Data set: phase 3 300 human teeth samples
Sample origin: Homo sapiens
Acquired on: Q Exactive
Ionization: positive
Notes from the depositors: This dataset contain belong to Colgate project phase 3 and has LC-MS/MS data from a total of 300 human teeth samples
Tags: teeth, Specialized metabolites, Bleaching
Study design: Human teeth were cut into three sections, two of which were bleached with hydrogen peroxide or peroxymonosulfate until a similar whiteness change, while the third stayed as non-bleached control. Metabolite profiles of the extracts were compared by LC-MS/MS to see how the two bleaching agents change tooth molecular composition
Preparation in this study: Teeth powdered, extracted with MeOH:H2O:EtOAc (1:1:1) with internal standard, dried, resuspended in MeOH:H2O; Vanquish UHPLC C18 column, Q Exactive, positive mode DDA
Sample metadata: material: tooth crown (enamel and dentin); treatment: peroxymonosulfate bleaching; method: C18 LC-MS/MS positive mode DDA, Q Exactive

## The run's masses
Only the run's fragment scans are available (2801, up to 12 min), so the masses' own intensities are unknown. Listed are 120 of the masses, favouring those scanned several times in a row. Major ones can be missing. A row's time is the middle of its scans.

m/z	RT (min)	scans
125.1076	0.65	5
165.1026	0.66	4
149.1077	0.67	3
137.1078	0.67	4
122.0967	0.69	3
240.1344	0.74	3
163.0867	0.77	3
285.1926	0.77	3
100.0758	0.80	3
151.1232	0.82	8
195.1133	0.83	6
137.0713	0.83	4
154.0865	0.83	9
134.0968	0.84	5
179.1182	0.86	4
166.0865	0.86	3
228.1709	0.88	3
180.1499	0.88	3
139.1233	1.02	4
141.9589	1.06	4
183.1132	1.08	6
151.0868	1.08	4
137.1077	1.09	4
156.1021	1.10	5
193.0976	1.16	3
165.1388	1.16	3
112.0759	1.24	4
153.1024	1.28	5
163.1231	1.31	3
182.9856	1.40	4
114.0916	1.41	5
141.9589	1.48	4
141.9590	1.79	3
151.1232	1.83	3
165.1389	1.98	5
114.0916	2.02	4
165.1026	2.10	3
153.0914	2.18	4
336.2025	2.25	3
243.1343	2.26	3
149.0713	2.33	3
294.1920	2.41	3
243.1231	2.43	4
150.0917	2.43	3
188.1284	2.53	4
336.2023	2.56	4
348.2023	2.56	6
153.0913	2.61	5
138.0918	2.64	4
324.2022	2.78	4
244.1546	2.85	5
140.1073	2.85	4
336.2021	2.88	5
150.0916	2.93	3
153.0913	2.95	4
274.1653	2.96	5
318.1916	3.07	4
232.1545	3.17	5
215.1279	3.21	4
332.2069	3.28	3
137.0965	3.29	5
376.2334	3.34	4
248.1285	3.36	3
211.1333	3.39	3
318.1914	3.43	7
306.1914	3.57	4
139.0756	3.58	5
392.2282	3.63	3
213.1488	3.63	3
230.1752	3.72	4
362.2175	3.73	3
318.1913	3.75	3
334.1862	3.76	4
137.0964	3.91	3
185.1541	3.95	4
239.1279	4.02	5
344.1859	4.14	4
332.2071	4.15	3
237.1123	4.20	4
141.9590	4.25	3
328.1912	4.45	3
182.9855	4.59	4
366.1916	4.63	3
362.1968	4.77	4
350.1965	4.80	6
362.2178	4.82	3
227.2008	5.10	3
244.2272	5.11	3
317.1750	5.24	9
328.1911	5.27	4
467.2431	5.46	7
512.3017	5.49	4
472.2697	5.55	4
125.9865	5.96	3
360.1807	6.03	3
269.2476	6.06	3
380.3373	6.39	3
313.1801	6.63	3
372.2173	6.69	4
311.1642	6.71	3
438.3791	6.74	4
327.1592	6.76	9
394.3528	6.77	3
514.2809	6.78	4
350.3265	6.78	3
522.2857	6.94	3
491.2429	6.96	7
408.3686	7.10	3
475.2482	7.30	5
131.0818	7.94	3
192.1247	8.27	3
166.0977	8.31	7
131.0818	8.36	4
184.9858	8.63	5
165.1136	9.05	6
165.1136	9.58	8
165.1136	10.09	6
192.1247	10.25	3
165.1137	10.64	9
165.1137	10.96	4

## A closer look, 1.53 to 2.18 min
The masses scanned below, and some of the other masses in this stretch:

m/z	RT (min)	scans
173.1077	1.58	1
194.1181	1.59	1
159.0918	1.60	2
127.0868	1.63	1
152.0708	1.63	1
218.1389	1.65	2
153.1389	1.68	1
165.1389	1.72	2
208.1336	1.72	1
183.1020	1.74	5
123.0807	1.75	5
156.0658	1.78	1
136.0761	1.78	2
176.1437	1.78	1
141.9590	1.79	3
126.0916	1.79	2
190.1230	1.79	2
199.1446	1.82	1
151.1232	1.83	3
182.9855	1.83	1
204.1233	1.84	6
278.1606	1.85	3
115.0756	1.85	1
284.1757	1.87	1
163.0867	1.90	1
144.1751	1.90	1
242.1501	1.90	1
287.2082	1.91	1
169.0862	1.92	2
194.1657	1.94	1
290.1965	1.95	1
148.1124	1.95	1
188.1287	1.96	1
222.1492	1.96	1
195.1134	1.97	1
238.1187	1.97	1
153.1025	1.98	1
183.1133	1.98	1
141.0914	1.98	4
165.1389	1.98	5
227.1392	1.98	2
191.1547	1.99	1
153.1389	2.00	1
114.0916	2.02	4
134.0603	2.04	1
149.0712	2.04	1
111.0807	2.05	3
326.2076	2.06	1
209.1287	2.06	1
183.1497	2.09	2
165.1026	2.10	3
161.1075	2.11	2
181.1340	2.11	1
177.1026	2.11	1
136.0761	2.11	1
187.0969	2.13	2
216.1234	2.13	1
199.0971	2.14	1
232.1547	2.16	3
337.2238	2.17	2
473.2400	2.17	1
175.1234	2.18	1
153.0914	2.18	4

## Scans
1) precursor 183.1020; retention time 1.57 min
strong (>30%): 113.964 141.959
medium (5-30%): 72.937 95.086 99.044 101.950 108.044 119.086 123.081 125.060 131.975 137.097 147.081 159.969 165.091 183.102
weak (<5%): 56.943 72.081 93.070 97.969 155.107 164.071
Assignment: Ion C10H15O3+, likely [M+H]+ of C10H14O3; structure open. Much of the strong signal is not assigned to this ion.

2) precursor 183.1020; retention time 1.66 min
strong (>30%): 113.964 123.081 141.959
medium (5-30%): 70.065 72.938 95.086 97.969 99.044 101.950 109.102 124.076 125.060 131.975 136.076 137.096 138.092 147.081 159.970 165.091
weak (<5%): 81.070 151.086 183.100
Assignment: Losses from the precursor: H2O to 165.091, CH2O2 to 137.096. Small ions: 138.092 C8H12NO+, 137.096 C9H13O+, 136.076 C8H10NO+, 125.060 C7H9O2+, 124.076 C7H10NO+, 109.102 C8H13+, 99.044 C5H7O2+, 95.086 C7H11+. No confident formula. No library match.

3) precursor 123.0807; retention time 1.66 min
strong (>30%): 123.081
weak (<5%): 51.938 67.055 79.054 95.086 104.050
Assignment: Ion C8H11O+, likely [M+H]+ of C8H10O; structure open. (p = 0.75).
Annotated peaks: m/z 67.055 C5H7+ | m/z 79.054 C6H7+ | m/z 95.086 C7H11+
Chance of each structure for C8H10O [M+H]+: 5% 1-methylcyclohexa-2,4-diene-1-carbaldehyde, CC1(C=O)C=CC=CC1 | 4% 4-ethenylhexa-1,4-dien-3-one, C=CC(=O)C(C=C)=CC | 3% 6-methylcyclohexa-2,4-diene-1-carbaldehyde, CC1C=CC=CC1C=O | 3% 4-methylbicyclo[3.1.0]hex-2-ene-6-carbaldehyde, CC1C=CC2C(C=O)C12 | 85% none of these

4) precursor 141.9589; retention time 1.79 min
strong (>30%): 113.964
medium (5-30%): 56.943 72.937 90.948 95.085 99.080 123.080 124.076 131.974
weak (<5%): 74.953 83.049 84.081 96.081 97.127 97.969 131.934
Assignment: Likely iron adduct ion: FeC3H4NO2+. (p = 0.97)

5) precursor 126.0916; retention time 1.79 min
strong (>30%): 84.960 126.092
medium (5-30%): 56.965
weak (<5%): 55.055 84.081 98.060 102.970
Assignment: Best ion formula, uncertain: C7H12NO+. This scan alone may not settle the call. Much of the strong signal is not assigned to this ion.

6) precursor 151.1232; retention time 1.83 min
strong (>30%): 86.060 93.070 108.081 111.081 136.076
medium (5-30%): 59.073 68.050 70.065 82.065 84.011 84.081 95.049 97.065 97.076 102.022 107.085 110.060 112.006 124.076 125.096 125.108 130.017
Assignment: Best ion formula, uncertain: C9H15N2+. Much of the strong signal is not assigned to this ion.

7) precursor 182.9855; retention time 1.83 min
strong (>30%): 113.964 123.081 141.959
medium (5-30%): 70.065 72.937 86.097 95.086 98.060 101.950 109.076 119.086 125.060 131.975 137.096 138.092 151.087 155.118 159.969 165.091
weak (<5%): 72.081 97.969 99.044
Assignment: Likely iron adduct ion: FeC5H7N2O2+. (p = 0.70)

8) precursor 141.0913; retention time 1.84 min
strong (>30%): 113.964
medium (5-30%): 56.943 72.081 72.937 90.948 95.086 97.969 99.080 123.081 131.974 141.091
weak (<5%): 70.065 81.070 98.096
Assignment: Ion C8H13O2+, likely [M+H]+ of C8H12O2; structure open. Much of the strong signal is not assigned to this ion.

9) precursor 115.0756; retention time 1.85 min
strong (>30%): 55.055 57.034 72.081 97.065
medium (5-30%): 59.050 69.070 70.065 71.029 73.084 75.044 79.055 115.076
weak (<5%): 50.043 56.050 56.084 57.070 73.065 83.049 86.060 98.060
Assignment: Losses from the precursor: H2O to 97.065, CH2O2 to 69.070, C2H4O2 to 55.055. Small ions: 97.065 C6H9O+, 75.044 C3H7O2+, 70.065 C4H8N+, 69.070 C5H9+, 59.050 C3H7O+, 57.034 C3H5O+, 55.055 C4H7+. Often a marker: 70.065 (proline immonium); isomers are possible. No confident formula. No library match.

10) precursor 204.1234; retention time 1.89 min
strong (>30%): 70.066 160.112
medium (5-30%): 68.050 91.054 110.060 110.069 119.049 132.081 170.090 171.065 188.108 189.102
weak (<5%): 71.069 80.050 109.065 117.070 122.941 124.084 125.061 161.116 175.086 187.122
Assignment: Ion formula C9H18NO4+; adduct and structure open. This scan alone may not settle the call. (p = 0.98).
Annotated peaks: m/z 91.054 C7H7+ | m/z 109.065 C7H9O+ | m/z 119.049 C8H7O+ | m/z 125.061 C7H9O2+

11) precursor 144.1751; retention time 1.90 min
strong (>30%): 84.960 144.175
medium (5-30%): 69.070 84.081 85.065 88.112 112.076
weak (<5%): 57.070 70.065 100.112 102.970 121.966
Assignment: Best ion formula, uncertain: C9H22N+.

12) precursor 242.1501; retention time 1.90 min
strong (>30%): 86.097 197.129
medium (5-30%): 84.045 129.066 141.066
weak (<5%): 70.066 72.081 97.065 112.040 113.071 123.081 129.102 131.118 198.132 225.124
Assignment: Tentatively CC(C)CC1NC(=O)C(CCC(N)=O)NC1=O or a related isomer (C11H19N3O3, [M+H]+). (p = 0.51).
Annotated peaks: m/z 70.066 C4H8N+ | m/z 84.045 C4H6NO+ | m/z 86.097 C5H12N+ | m/z 129.066 C5H9N2O2+ | m/z 129.102 C6H13N2O+ | m/z 141.066 C6H9N2O2+ | m/z 197.129 C10H17N2O2+

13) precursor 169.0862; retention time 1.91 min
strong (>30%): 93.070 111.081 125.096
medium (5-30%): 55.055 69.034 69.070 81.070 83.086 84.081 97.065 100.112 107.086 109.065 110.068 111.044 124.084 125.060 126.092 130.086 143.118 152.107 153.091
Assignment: Losses from the precursor: CO2 to 125.096, C3H2O3 to 83.086. Small ions: 125.096 C8H13O+, 125.060 C7H9O2+, 111.081 C7H11O+, 111.044 C6H7O2+, 109.065 C7H9O+, 107.086 C8H11+, 97.065 C6H9O+, 93.070 C7H9+, 83.086 C6H11+, 81.070 C6H9+, 69.070 C5H9+, 69.034 C4H5O+, 55.055 C4H7+. No confident formula. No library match.

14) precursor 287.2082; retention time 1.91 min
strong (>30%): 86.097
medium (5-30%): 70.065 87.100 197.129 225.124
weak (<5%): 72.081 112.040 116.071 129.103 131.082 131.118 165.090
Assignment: Small ions: 86.097 C5H12N+, 70.065 C4H8N+. Often a marker: 86.097 (leucine or isoleucine immonium); isomers are possible. Candidate ion formulas, none certain: C13H27N4O3+ 0.31. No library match.

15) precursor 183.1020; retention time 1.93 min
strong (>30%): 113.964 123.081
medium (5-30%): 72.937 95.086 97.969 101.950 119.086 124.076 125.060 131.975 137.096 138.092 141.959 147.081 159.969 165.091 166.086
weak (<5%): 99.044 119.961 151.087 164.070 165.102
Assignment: Ion C10H15O3+, likely [M+H]+ of C10H14O3; structure open. Much of the strong signal is not assigned to this ion.

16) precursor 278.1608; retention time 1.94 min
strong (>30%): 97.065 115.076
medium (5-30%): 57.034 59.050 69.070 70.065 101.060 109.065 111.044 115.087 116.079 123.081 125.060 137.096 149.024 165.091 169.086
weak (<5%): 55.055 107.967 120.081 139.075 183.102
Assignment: Ion C12H24NO6+, likely [M+NH4]+ of C12H20O6; structure open. (p = 0.90).
Annotated peaks: m/z 57.034 C3H5O+ | m/z 59.050 C3H7O+ | m/z 69.070 C5H9+ | m/z 97.065 C6H9O+ | m/z 101.060 C5H9O2+ | m/z 109.065 C7H9O+ | m/z 111.044 C6H7O2+ | m/z 115.076 C6H11O2+ | m/z 125.060 C7H9O2+ | m/z 137.096 C9H13O+ | m/z 139.075 C8H11O2+ | m/z 149.024 C8H5O3+ | m/z 165.091 C10H13O2+ | m/z 169.086 C9H13O3+

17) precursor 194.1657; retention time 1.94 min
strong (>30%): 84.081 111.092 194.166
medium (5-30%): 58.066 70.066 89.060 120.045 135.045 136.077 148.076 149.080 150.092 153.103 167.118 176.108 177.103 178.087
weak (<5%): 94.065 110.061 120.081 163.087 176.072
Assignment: Best ion formula, uncertain: C11H20N3+. (p = 0.75).
Annotated peaks: m/z 58.066 C3H8N+ | m/z 70.066 C4H8N+ | m/z 84.081 C5H10N+ | m/z 94.065 C6H8N+ | m/z 111.092 C6H11N2+ | m/z 120.081 C8H10N+ | m/z 194.166 C11H20N3+ (precursor)

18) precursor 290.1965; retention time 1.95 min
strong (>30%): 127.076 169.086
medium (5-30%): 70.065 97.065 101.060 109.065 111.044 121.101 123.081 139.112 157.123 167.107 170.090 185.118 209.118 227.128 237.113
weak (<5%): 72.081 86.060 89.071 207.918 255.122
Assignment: Best ion formula, uncertain: C14H28NO5+. Much of the strong signal is not assigned to this ion.

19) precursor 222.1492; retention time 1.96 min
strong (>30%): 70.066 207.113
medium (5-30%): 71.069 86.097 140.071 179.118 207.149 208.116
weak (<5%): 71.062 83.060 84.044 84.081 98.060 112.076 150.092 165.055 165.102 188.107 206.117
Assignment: Ion formula C13H20NO2+; adduct and structure open. This scan alone may not settle the call. Much of the strong signal is not assigned to this ion.

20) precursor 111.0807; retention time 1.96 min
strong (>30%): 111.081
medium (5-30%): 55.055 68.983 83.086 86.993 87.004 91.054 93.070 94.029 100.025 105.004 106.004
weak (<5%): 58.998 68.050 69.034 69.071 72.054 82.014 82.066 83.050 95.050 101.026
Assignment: Ion formula C7H11O+; adduct and structure open.

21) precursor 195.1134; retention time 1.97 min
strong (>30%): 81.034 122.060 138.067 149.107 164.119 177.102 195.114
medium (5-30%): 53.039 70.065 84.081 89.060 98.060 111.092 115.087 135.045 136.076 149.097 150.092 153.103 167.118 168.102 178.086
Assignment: Ion C10H15N2O2+, likely [M+H]+ of C10H14N2O2; structure open. (p = 0.84).
Annotated peaks: m/z 53.039 C4H5+ | m/z 70.065 C4H8N+ | m/z 81.034 C5H5O+ | m/z 84.081 C5H10N+ | m/z 98.060 C5H8NO+ | m/z 111.092 C6H11N2+ | m/z 115.087 C5H11N2O+ | m/z 122.060 C7H8NO+ | m/z 135.045 C8H7O2+ | m/z 136.076 C8H10NO+ | m/z 149.107 C9H13N2+ | m/z 150.092 C9H12NO+ | m/z 153.103 C8H13N2O+ | m/z 167.118 C9H15N2O+ | m/z 168.102 C9H14NO2+ | m/z 177.102 C10H13N2O+ | m/z 178.086 C10H12NO2+ | m/z 195.114 C10H15N2O2+ (precursor)

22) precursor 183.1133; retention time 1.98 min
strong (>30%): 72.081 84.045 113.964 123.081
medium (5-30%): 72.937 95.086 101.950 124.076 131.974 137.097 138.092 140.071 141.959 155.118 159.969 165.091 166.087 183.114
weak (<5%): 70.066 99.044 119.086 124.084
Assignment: Ion formula C9H15N2O2+; adduct and structure open. This scan alone may not settle the call. (p = 0.94).
Annotated peaks: m/z 70.066 C4H8N+ | m/z 72.081 C4H10N+ | m/z 84.045 C4H6NO+ | m/z 95.086 C7H11+ | m/z 99.044 C5H7O2+ | m/z 124.076 C7H10NO+ | m/z 138.092 C8H12NO+ | m/z 140.071 C7H10NO2+ | m/z 155.118 C8H15N2O+ | m/z 166.087 C9H12NO2+ | m/z 183.114 C9H15N2O2+ (precursor)

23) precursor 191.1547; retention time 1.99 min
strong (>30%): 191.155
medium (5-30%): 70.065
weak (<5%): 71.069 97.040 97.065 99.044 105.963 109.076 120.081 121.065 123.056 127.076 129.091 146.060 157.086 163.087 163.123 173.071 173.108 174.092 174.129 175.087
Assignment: Ion C12H19N2+, likely [M+H]+ of C12H18N2; structure open. This scan alone may not settle the call. (p = 0.78).
Annotated peaks: m/z 70.065 C4H8N+ | m/z 109.076 C6H9N2+ | m/z 120.081 C8H10N+ | m/z 163.123 C10H15N2+ | m/z 174.129 C12H16N+ | m/z 191.155 C12H19N2+ (precursor)

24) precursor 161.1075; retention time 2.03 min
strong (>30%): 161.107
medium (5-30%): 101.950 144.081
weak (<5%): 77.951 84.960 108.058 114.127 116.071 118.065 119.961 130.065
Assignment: Ion formula C10H13N2+; adduct and structure open. This scan alone may not settle the call. (p = 0.96).
Annotated peaks: m/z 118.065 C8H8N+ | m/z 130.065 C9H8N+ | m/z 144.081 C10H10N+ | m/z 161.107 C10H13N2+ (precursor)
Chance of each structure for C10H12N2 [M+H]+: 19% 1-methyl-3,4-dihydroisoquinolin-6-amine, CC1=NCCc2cc(N)ccc21 | 3% 2,5,6-Trimethylbenzimidazole, Cc1nc2cc(C)c(C)cc2[nH]1 | 78% none of these

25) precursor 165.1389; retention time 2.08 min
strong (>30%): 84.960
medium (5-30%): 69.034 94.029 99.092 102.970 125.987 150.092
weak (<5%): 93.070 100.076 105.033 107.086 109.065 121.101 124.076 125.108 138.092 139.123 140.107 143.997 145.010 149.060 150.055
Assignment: Best ion formula, uncertain: C10H17N2+. This scan alone may not settle the call. Much of the strong signal is not assigned to this ion.

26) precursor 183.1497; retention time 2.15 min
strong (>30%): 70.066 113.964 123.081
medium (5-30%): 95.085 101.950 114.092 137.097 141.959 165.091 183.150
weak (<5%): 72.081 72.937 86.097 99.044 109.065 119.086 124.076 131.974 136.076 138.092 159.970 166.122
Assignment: Best ion formula, uncertain: C10H19N2O+. (p = 0.59).
Annotated peaks: m/z 70.066 C4H8N+ | m/z 95.085 C7H11+ | m/z 114.092 C6H12NO+ | m/z 137.097 C9H13O+ | m/z 183.150 C10H19N2O+ (precursor)
Chance of each structure for C10H18N2O [M+H]+: 6% piperidin-1-yl(pyrrolidin-2-yl)methanone, O=C(C1CCCN1)N1CCCCC1 | 5% N-cyclopentylpyrrolidine-2-carboxamide, O=C(NC1CCCC1)C1CCCN1 | 89% none of these

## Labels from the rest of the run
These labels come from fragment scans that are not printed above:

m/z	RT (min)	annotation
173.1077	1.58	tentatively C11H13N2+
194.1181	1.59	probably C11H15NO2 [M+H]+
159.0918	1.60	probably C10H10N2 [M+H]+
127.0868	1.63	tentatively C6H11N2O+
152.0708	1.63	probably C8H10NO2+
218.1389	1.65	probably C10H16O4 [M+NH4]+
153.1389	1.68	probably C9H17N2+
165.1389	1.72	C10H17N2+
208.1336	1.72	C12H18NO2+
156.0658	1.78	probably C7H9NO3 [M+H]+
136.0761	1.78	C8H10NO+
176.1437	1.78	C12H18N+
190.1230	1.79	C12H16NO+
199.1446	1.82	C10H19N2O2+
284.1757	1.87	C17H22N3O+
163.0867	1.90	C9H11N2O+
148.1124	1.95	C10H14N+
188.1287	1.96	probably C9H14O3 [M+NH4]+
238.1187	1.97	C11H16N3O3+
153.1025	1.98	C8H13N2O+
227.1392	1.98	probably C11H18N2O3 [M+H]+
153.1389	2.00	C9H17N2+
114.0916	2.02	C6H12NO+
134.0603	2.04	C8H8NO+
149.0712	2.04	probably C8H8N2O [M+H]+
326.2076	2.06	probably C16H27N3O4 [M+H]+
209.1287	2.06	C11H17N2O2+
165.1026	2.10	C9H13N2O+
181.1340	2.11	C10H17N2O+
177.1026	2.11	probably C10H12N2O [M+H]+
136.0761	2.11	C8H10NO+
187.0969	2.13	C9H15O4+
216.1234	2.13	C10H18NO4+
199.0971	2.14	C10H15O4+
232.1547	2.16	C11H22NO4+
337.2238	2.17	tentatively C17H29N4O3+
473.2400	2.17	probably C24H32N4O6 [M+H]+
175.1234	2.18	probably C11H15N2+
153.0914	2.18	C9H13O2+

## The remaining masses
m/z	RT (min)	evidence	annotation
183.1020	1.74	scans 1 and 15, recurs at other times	probably C10H14O3 [M+H]+ (the spectrum may be mixed) (perhaps background, or a peak's tail)
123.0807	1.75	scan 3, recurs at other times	probably C8H10O [M+H]+ (perhaps background, or a peak's tail)
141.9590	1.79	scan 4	probably an iron adduct ion
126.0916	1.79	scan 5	tentatively C7H12NO+ (the spectrum may be mixed)
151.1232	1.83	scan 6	tentatively C9H15N2+ (the spectrum may be mixed)
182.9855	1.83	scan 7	probably an iron adduct ion
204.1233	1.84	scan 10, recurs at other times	probably C9H18NO4+ (perhaps background, or a peak's tail)
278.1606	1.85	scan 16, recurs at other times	probably C12H20O6 [M+NH4]+ (perhaps background, or a peak's tail)
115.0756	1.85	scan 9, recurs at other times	not assigned (perhaps background, or a peak's tail)
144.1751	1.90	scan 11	tentatively C9H22N+
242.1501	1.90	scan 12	tentatively CC(C)CC1NC(=O)C(CCC(N)=O)NC1=O or an isomer, C11H19N3O3 [M+H]+
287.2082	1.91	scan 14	not assigned
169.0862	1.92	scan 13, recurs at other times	not assigned (perhaps background, or a peak's tail)
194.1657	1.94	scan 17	tentatively C11H20N3+
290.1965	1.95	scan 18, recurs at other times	tentatively C14H28NO5+ (the spectrum may be mixed) (perhaps background, or a peak's tail)
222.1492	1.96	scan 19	probably C13H20NO2+ (the spectrum may be mixed)
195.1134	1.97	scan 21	probably C10H14N2O2 [M+H]+
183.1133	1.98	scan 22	probably C9H15N2O2+
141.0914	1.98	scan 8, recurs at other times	probably C8H12O2 [M+H]+ (the spectrum may be mixed) (perhaps background, or a peak's tail)
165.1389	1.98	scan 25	tentatively C10H17N2+ (the spectrum may be mixed)
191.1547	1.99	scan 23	probably C12H18N2 [M+H]+
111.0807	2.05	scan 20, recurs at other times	probably C7H11O+ (perhaps background, or a peak's tail)
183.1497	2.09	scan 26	tentatively C10H19N2O+
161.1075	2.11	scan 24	probably C10H13N2+